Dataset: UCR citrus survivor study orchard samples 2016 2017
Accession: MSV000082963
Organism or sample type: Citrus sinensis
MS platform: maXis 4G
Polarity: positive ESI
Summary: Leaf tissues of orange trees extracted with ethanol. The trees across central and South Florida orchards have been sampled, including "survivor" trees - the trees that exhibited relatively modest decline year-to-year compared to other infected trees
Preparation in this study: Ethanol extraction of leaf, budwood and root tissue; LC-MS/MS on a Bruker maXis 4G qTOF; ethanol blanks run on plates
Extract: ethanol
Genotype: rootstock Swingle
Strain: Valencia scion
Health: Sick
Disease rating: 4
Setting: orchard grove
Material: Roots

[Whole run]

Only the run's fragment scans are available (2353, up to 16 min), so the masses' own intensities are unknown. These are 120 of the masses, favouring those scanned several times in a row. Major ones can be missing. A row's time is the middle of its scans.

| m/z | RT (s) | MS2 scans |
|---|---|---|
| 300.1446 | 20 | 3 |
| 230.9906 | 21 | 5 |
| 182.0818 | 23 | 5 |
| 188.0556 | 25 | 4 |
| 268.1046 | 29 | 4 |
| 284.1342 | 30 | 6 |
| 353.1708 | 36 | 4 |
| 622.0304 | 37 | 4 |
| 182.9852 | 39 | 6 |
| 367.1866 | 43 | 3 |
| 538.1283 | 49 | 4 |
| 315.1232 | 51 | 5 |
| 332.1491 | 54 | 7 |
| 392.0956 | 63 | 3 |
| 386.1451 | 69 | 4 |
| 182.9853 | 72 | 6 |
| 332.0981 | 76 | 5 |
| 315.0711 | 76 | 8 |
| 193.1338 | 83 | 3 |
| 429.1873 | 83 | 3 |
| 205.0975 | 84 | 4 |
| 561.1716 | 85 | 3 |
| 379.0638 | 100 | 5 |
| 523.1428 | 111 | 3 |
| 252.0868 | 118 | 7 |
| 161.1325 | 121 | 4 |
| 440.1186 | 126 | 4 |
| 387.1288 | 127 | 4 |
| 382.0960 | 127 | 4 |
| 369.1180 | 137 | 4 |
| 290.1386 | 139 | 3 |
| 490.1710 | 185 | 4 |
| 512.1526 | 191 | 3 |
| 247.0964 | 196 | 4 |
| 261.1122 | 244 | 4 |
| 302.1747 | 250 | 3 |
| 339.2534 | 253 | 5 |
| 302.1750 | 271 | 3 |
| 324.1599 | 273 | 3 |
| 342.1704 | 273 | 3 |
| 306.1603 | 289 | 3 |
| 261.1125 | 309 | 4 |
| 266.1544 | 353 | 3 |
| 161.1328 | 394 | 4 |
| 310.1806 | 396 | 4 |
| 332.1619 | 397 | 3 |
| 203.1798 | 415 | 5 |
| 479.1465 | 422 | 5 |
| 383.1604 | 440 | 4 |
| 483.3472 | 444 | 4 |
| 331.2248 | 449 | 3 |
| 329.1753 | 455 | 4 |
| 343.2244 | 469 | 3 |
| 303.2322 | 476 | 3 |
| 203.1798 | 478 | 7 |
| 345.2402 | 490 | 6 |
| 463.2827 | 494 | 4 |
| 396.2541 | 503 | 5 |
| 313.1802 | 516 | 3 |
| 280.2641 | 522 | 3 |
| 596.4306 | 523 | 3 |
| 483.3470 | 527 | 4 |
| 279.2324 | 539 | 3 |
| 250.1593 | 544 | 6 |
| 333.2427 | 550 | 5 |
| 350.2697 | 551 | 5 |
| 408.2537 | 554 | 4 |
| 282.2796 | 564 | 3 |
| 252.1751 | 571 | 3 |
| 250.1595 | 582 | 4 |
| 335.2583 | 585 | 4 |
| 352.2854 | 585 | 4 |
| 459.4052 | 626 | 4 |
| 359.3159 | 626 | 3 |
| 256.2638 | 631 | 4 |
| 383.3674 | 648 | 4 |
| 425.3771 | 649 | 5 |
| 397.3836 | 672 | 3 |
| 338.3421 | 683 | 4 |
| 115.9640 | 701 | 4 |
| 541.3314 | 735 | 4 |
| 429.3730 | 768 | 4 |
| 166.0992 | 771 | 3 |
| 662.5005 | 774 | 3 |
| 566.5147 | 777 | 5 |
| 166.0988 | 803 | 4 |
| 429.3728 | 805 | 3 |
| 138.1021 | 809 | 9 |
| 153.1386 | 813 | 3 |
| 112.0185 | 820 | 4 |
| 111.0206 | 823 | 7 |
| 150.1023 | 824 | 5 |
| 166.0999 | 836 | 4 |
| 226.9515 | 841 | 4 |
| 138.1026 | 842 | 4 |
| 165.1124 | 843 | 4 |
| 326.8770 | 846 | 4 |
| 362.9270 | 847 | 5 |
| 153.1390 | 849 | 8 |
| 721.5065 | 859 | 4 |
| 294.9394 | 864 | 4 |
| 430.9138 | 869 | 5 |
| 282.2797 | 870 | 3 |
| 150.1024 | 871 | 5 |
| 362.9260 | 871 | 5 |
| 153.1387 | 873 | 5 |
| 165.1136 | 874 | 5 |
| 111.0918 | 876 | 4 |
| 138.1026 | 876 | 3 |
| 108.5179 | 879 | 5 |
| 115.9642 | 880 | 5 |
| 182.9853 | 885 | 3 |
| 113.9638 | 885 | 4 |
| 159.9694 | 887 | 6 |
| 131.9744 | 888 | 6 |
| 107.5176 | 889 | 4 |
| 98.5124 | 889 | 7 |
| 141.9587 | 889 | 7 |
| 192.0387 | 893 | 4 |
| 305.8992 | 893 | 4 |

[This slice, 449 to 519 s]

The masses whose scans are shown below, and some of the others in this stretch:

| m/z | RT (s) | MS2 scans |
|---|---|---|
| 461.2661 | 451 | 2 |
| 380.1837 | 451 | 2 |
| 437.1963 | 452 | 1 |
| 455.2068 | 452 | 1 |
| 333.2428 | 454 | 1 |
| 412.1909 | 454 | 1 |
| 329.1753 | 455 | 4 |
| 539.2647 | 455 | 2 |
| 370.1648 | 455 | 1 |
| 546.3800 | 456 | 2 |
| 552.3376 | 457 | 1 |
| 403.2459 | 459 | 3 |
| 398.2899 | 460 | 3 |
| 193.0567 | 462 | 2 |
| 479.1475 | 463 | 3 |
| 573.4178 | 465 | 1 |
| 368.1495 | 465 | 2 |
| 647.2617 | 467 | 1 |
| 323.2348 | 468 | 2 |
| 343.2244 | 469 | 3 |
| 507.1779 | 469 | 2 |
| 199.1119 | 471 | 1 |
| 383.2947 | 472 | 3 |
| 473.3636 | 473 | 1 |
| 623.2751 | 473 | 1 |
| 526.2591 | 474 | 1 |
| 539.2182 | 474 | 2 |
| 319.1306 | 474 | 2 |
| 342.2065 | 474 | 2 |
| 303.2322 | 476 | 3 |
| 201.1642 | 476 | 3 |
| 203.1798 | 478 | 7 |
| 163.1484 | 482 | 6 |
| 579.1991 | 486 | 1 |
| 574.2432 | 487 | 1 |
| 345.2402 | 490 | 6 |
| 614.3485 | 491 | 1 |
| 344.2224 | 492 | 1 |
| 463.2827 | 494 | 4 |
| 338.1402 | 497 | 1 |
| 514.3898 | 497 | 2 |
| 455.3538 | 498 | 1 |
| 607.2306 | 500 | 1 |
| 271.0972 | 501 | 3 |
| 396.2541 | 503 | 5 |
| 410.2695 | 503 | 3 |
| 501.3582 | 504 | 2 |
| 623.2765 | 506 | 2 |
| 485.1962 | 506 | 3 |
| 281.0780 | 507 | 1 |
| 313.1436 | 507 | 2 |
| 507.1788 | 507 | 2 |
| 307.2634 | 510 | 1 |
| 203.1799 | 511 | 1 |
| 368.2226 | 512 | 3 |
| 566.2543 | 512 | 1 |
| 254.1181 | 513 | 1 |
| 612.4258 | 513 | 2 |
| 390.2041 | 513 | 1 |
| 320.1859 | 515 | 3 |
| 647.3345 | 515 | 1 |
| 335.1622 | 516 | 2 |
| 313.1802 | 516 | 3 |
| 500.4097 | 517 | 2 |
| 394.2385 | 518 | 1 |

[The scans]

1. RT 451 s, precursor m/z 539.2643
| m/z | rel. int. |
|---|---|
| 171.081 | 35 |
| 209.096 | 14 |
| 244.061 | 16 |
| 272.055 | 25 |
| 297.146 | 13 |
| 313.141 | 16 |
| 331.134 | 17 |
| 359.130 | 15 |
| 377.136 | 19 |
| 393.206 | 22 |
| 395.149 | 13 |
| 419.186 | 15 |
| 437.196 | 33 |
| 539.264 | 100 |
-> Mass differences fit C6H10O4 to 393.206.

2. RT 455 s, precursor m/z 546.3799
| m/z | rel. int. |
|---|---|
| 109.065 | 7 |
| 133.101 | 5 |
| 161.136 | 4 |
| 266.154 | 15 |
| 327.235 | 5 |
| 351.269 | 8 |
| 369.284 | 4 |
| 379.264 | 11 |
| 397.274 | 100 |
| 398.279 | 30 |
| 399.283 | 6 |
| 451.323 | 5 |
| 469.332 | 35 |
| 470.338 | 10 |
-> Ion C32H52NO6+, likely [M+NH4]+ of C32H48O6; structure open. Confidence 0.93.
Peaks:
  109.065 = C7H9O+
  133.101 = C10H13+
  266.154 = C18H20NO+
  351.269 = C25H35O+ loss of C7H17NO5
  397.274 = C26H37O3+ loss of C6H15NO3
  469.332 = C30H45O4+ loss of C2H7NO2

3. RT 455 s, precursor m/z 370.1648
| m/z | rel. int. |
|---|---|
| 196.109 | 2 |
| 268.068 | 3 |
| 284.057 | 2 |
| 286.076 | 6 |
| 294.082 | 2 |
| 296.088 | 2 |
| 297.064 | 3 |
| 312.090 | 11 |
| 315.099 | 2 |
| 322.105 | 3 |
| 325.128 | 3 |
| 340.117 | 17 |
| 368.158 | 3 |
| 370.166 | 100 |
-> Tentative composition C21H24NO5+.

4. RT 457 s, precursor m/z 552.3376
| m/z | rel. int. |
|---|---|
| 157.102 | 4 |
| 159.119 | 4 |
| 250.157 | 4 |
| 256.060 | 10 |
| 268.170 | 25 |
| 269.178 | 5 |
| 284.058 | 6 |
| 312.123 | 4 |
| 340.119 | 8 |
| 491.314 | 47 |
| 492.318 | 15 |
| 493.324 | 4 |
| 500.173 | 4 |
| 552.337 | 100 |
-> Tentative composition C32H48NaO6+. The selected precursor is its M+1 isotope peak.

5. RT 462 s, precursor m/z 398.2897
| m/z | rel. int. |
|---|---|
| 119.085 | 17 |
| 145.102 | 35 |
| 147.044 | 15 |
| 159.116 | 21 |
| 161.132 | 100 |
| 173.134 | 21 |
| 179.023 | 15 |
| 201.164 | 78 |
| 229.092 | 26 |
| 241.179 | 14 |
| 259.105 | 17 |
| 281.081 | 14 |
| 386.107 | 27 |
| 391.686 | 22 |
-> Tentative composition C22H40NO5+. A better scan would help confirm this.

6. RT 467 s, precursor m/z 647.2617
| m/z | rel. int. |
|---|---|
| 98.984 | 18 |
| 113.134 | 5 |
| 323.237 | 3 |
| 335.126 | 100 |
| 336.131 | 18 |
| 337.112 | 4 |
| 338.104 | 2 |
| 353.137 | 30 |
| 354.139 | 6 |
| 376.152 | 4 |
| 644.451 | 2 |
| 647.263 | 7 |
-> The ion is C38H40NaO8+. Confidence 0.97. Class: Coumarins and derivatives.
Peaks:
  335.126 = C19H20NaO4+
  353.137 = C19H22NaO5+
  647.263 = C38H40NaO8+ precursor

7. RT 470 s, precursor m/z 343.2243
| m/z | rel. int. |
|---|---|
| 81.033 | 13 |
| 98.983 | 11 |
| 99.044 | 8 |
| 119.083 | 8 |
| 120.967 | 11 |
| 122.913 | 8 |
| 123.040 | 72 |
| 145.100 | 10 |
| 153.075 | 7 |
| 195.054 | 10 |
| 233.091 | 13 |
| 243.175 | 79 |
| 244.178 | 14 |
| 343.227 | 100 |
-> The ion is C20H32NaO3+. A better scan would help confirm this.

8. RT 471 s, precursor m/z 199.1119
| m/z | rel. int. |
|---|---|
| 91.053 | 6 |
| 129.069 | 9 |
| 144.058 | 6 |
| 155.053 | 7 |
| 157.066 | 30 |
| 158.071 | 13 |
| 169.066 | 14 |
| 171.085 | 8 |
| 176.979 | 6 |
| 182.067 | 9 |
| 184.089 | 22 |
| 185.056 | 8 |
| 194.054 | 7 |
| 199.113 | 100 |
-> Tentative composition C14H15O+. The call may need more than this one scan.

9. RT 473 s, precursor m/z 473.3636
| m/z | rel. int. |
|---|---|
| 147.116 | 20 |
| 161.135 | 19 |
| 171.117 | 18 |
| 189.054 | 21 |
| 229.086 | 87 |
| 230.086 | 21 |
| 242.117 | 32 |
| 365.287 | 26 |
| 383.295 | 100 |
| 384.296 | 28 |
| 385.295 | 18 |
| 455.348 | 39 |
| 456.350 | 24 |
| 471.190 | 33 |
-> Tentative composition C30H49O4+.

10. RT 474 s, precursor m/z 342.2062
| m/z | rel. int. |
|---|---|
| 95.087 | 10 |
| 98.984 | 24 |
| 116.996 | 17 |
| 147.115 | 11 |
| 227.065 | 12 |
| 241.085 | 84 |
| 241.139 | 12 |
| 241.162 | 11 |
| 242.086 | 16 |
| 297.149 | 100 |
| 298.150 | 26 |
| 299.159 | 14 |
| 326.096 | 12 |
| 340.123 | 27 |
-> Tentative composition C21H28NO3+. A better scan would help confirm this. Confidence 0.86.
Peaks:
  241.085 = C15H13O3+ loss of C6H15N
  297.149 = C19H21O3+ loss of C2H7N

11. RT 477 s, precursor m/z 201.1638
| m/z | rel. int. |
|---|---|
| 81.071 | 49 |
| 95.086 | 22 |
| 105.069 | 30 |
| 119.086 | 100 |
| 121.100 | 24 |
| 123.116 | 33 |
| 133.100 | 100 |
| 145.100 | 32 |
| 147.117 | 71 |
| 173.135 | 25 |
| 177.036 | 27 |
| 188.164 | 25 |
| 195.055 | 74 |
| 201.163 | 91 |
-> The ion is C15H21+.

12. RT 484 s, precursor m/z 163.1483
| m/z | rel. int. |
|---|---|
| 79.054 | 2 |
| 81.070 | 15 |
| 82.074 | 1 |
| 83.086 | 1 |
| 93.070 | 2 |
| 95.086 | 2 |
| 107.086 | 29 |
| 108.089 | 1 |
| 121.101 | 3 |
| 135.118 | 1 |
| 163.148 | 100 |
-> The ion is C12H19+. Confidence 1.00.
Peaks:
  79.054 = C6H7+ loss of C6H12
  81.070 = C6H9+ loss of C6H10
  93.070 = C7H9+ loss of C5H10
  95.086 = C7H11+ loss of C5H8
  107.086 = C8H11+ loss of C4H8
  121.101 = C9H13+ loss of C3H6
  163.148 = C12H19+ precursor

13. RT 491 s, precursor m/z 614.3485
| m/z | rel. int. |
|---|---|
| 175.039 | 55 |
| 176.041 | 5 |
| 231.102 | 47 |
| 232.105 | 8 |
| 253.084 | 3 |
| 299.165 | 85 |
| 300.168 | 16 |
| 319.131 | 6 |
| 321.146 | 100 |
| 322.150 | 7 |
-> Ion C38H48NO6+, likely [2M+NH4]+ of C19H22O3; structure open. This ion alone may not settle the call. Confidence 0.75.
Peaks:
  175.039 = C10H7O3+
  231.102 = C14H15O3+
  299.165 = C19H23O3+

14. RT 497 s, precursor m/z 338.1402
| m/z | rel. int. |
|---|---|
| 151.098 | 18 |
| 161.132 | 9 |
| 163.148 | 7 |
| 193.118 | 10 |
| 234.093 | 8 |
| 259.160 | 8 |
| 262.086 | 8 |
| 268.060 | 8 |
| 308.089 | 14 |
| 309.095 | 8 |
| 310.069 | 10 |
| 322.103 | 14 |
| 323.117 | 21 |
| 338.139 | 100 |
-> Tentative composition C20H20NO4+. A better scan would help confirm this.

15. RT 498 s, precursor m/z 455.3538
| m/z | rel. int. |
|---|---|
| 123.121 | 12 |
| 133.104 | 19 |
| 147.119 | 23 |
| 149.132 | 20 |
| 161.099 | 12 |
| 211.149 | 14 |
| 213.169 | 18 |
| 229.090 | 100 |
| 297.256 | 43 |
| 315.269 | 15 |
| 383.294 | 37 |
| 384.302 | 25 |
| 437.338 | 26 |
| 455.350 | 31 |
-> Tentative composition C30H47O3+. A better scan would help confirm this.

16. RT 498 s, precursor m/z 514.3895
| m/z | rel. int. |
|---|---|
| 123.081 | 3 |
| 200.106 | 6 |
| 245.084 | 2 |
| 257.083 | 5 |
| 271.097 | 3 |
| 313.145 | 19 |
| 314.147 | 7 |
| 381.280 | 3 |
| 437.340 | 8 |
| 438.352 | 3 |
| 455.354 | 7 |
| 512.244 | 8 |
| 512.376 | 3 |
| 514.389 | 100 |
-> Tentative composition C32H52NO4+.

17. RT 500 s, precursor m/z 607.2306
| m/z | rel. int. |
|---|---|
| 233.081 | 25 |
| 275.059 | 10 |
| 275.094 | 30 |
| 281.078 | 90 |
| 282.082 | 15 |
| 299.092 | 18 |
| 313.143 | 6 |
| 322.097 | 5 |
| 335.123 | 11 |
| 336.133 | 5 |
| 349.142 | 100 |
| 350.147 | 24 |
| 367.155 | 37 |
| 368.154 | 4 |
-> Tentative composition C35H36NaO8+. Confidence 0.53.
Peaks:
  233.081 = C13H13O4+
  281.078 = C15H14NaO4+
  299.092 = C17H15O5+
  313.143 = C19H21O4+
  349.142 = C20H22NaO4+
  367.155 = C22H23O5+

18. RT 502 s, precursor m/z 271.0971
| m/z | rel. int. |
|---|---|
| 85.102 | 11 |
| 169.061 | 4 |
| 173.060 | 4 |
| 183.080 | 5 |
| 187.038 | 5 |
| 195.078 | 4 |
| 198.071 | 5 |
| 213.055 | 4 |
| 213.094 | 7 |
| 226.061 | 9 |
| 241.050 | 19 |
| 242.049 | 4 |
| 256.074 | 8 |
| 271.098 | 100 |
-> Tentative composition C16H15O4+.

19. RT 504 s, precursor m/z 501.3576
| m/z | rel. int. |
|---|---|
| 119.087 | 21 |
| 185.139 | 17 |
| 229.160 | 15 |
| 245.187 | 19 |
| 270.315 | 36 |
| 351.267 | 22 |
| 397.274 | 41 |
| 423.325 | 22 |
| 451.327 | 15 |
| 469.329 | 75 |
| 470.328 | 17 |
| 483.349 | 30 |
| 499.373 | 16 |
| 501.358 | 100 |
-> Ion C31H49O5+, likely [M+H]+ of C31H48O5; structure open.

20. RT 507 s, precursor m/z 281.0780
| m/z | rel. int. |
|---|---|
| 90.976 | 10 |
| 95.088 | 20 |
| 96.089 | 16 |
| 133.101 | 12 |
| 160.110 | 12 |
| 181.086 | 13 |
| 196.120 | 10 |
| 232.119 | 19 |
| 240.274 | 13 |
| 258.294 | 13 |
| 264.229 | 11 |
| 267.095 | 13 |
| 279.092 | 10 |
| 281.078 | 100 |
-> Tentative composition C15H14NaO4+. This ion alone may not settle the call.

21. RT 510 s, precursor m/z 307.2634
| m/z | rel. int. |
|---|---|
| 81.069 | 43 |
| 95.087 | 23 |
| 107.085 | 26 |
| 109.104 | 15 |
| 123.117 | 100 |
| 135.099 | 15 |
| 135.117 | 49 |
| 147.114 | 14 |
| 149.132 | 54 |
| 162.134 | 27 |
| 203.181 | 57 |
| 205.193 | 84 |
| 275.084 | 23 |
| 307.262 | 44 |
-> The ion is C20H35O2+. A better scan would help confirm this.

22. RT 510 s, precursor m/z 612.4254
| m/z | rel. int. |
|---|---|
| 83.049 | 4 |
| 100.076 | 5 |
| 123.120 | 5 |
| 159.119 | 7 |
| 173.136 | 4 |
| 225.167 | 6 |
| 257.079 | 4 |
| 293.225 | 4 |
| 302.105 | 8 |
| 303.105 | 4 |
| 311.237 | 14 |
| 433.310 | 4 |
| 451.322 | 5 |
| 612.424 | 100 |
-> Fragments with one fitting formula: 100.076 C5H10NO+.

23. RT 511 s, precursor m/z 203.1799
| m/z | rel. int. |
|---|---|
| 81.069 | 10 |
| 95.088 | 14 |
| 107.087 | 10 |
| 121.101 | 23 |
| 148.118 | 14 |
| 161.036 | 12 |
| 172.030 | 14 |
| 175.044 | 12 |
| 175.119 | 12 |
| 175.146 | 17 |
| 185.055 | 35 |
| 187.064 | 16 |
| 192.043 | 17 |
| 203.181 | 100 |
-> Tentative composition C15H23+.

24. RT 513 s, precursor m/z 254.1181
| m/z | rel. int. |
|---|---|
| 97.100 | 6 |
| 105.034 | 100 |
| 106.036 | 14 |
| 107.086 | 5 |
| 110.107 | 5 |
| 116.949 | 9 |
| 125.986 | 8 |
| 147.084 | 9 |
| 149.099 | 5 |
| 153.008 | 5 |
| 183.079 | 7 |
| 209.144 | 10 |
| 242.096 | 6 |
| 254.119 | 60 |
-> The ion is C16H16NO2+. A better scan would help confirm this. Confidence 0.97.
Peaks:
  105.034 = C7H5O+ loss of C9H11NO
  107.086 = C8H11+ loss of C8H5NO2
  254.119 = C16H16NO2+ precursor

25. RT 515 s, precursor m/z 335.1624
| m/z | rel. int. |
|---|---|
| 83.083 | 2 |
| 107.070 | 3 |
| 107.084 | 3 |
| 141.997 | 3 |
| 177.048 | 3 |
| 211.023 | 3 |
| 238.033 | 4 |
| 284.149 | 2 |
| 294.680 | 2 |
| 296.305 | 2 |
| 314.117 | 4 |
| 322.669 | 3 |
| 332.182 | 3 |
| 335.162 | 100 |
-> The ion is C20H24NaO3+. This ion alone may not settle the call.

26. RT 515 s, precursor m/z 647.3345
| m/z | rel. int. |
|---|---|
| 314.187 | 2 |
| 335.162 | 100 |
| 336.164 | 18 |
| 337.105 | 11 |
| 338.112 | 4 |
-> Tentative composition C40H48NaO6+. Confidence 0.61.
Peaks:
  335.162 = C20H24NaO3+
  337.105 = C18H18NaO5+

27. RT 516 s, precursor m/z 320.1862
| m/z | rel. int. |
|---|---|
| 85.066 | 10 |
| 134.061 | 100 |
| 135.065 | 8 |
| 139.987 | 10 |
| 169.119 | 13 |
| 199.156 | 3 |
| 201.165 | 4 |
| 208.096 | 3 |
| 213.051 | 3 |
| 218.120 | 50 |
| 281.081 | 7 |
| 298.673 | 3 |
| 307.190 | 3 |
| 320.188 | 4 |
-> Tentative composition C18H26NO4+. A better scan would help confirm this.

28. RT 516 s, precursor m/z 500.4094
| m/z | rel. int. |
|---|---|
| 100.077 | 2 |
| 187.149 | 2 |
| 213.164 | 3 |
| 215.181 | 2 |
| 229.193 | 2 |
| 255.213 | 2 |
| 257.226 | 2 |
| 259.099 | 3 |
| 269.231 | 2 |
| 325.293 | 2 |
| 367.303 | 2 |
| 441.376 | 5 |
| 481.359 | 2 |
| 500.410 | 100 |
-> Unknown.

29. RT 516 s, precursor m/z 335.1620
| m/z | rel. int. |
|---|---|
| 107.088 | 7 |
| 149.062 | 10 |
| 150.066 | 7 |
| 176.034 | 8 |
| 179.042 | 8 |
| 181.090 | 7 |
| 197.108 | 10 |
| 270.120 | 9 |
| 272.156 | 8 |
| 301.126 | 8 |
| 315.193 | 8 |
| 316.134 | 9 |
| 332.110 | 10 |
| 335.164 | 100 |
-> The ion is C20H24NaO3+. This ion alone may not settle the call.

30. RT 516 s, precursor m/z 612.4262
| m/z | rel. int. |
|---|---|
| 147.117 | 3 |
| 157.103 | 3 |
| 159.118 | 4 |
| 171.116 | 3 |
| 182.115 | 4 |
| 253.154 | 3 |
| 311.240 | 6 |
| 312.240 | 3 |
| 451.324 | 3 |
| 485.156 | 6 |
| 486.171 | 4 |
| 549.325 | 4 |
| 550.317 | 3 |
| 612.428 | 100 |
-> Fragments with one fitting formula: 147.117 C11H15+.

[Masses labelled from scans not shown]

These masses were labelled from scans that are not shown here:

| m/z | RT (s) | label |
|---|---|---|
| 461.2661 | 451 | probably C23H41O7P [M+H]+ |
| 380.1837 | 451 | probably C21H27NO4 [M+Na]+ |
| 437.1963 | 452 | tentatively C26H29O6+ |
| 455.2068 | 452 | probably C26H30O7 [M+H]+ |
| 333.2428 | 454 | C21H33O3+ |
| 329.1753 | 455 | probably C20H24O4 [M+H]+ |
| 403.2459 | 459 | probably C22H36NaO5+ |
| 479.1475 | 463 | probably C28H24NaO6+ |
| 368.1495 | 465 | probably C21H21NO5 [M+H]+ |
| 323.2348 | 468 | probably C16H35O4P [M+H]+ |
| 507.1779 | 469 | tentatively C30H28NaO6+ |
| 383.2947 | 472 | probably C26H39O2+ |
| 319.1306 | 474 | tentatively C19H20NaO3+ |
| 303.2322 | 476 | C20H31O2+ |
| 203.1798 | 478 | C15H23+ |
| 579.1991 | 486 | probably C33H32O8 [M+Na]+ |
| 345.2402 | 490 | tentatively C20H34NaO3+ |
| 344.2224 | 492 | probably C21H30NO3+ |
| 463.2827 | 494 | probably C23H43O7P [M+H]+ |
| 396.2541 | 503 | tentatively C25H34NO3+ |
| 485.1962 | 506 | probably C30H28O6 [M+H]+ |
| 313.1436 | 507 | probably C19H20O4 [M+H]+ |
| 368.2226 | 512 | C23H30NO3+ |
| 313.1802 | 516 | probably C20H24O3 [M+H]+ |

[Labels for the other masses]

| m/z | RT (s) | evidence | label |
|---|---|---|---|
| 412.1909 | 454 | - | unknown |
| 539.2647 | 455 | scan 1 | unknown |
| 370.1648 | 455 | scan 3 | tentatively C21H24NO5+ |
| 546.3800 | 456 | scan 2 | probably C32H48O6 [M+NH4]+ |
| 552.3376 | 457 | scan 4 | perhaps an isotope peak of C32H48NaO6+ |
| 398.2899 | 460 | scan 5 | tentatively C22H40NO5+ |
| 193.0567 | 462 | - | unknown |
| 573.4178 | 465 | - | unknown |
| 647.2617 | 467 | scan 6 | C38H40NaO8+ |
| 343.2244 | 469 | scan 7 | probably C20H32NaO3+ |
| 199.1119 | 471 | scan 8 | tentatively C14H15O+ |
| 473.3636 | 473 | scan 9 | tentatively C30H49O4+ |
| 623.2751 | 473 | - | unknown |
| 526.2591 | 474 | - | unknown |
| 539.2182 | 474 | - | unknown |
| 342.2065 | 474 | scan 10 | tentatively C21H28NO3+ |
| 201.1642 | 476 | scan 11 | probably C15H21+ |
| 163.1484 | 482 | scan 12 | C12H19+ |
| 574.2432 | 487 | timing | probably [M+NH4]+ of the molecule that gives 579.1991 (C33H32O8) |
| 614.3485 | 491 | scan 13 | probably C19H22O3 [2M+NH4]+ |
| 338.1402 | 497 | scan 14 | tentatively C20H20NO4+ |
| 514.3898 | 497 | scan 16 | tentatively C32H52NO4+ |
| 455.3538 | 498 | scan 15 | tentatively C30H47O3+ |
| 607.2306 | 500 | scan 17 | tentatively C35H36NaO8+ |
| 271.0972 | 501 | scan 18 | tentatively C16H15O4+ |
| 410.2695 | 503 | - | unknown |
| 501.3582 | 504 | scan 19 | probably C31H48O5 [M+H]+ |
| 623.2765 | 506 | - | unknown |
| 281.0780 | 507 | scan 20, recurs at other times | tentatively C15H14NaO4+ (perhaps background, or a peak's tail) |
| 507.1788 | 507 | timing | probably [M+Na]+ of the molecule that gives 485.1962 (C30H28O6) |
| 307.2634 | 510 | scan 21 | probably C20H35O2+ |
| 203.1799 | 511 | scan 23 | tentatively C15H23+ |
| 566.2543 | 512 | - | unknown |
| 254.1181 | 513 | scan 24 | probably C16H16NO2+ |
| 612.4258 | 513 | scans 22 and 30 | unknown |
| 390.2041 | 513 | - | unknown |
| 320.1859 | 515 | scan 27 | tentatively C18H26NO4+ |
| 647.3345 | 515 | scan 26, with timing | probably [2M+Na]+ of the molecule that gives 313.1802 (C20H24O3) |
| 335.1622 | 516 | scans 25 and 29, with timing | probably [M+Na]+ of the molecule that gives 313.1802 (C20H24O3) |
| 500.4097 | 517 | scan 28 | unknown |
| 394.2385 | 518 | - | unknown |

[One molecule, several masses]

- At 486 s, 2 masses probably come from one molecule, C33H32O8: 579.1991 [M+Na]+ and 574.2432 [M+NH4]+.
- At 506 s, 2 masses probably come from one molecule, C30H28O6: 485.1962 [M+H]+ and 507.1788 [M+Na]+.
- At 516 s, 3 masses probably come from one molecule, C20H24O3: 313.1802 [M+H]+, 335.1622 [M+Na]+ and 647.3345 [2M+Na]+.